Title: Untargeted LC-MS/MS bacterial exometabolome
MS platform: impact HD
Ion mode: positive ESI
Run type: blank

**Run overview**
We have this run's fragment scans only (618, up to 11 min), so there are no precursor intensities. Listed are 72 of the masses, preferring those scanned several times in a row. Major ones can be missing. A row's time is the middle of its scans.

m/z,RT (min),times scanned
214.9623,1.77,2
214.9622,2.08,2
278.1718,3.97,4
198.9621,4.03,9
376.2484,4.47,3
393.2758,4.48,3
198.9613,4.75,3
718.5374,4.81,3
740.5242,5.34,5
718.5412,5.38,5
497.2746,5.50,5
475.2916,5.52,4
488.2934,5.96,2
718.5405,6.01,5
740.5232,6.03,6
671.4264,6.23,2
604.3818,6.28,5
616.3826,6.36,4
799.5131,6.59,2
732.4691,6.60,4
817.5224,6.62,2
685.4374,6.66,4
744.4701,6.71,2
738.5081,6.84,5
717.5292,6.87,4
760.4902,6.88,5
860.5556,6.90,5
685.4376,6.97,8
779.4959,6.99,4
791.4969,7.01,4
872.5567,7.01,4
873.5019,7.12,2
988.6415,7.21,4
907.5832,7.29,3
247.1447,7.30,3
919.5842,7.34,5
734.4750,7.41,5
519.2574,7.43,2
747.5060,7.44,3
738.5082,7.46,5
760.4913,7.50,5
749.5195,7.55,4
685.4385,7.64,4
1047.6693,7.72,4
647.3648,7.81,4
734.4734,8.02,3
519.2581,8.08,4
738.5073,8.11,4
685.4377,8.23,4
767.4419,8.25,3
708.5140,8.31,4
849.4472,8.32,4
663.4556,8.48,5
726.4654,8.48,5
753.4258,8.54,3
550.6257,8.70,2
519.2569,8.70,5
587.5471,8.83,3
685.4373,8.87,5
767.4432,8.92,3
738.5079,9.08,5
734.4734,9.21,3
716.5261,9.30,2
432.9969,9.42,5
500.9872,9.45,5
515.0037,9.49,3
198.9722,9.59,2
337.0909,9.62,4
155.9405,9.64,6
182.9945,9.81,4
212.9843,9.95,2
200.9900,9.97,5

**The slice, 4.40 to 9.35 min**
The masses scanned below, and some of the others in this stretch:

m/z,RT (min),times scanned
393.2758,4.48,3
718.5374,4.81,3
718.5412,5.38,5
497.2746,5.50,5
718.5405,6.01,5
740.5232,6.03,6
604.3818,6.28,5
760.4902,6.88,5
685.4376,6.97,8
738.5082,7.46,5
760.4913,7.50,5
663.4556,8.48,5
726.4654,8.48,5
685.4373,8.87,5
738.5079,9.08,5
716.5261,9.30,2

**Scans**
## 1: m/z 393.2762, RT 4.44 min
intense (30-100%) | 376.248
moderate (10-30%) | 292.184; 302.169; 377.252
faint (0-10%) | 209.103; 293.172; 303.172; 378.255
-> Formula only (level 4): C20H38N2O4, [M+Na]+.
Peak assignments:
376.248 C20H35NNaO4+ (NH3 lost)
293.172 C15H26NaO4+

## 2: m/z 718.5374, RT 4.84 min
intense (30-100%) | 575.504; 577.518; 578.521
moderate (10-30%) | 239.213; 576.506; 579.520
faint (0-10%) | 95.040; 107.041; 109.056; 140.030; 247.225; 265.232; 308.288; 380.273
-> PE 34:1, C39H76NO8P, [M+H]+; phosphatidylethanolamine by its class-specific fragments. Only the total of carbons and double bonds is known.
Peak assignments:
577.518 C37H69O4+
575.504 C37H67O4+
247.225 C14H31O3+

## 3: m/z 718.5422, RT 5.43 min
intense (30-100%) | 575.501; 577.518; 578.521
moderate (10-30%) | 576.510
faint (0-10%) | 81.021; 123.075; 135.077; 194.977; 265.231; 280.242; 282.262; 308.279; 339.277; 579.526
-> phosphatidylethanolamine; PE 34:1; C39H76NO8P; [M+H]+.
Peak assignments:
577.518 C37H69O4+
576.510 C33H71NO4P+
575.501 C37H67O4+

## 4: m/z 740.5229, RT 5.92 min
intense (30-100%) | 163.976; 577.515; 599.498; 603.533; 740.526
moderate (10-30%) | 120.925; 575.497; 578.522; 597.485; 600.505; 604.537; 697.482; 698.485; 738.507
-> Lipid PE 34:1 (C39H76NO8P, [M+Na]+); chains and positions are not fixed. Another ion of the same compound would help confirm this.
Peak assignments:
740.526 C39H76NNaO8P+ (precursor)
697.482 C37H71NaO8P+ (C2H5N lost)
603.533 C37H72NaO4+
599.498 C37H68NaO4+
163.976 C3H3NO5P+

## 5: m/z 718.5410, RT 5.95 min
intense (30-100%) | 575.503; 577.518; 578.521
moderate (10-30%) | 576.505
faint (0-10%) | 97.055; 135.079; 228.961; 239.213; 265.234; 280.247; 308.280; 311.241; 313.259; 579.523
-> Elutes with scan 4, and together they fit one molecule, C39H76NO8P, as [M+Na]+ there and [M+H]+ here. Fragments are those of a phosphatidylethanolamine. Mass fits PE 34:1, C39H76NO8P, as [M+H]+.
Peak assignments:
577.518 C37H69O4+
575.503 C37H67O4+

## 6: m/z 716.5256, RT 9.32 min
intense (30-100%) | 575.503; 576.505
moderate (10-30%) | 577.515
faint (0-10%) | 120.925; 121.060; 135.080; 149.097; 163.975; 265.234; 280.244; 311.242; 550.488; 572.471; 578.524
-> [M+H]+ of PE 34:2, C39H74NO8P (rule-based lipid annotation).
Peak assignments:
575.503 C37H67O4+
163.975 C3H3NO5P+

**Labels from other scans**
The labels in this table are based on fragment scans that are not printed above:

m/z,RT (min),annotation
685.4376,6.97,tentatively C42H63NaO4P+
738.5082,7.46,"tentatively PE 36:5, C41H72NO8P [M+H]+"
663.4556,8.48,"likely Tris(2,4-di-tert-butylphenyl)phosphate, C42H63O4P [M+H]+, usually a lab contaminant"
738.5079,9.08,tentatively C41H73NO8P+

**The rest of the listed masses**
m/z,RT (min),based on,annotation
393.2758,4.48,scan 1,probably C20H38N2O4 [M+Na]+
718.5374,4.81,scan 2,"PE 34:1, C39H76NO8P [M+H]+"
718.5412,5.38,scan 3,"PE 34:1, C39H76NO8P [M+H]+"
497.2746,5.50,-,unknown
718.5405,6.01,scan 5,"PE 34:1, C39H76NO8P [M+H]+"
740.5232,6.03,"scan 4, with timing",probably [M+Na]+ of the molecule that gives 718.5405 (PE 34:1)
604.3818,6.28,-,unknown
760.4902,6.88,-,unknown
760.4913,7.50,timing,probably [M+Na]+ of the molecule that gives 738.5082 (tentatively PE 36:5)
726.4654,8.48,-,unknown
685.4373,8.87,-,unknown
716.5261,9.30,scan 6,"PE 34:2, C39H74NO8P [M+H]+"

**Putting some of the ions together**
- At 6.01 min, 2 masses probably come from one molecule, PE 34:1 (C39H76NO8P): 718.5405 [M+H]+ and 740.5232 [M+Na]+.
- At 7.46 min, 2 masses probably come from one molecule, tentatively PE 36:5 (C41H72NO8P): 738.5082 [M+H]+ and 760.4913 [M+Na]+.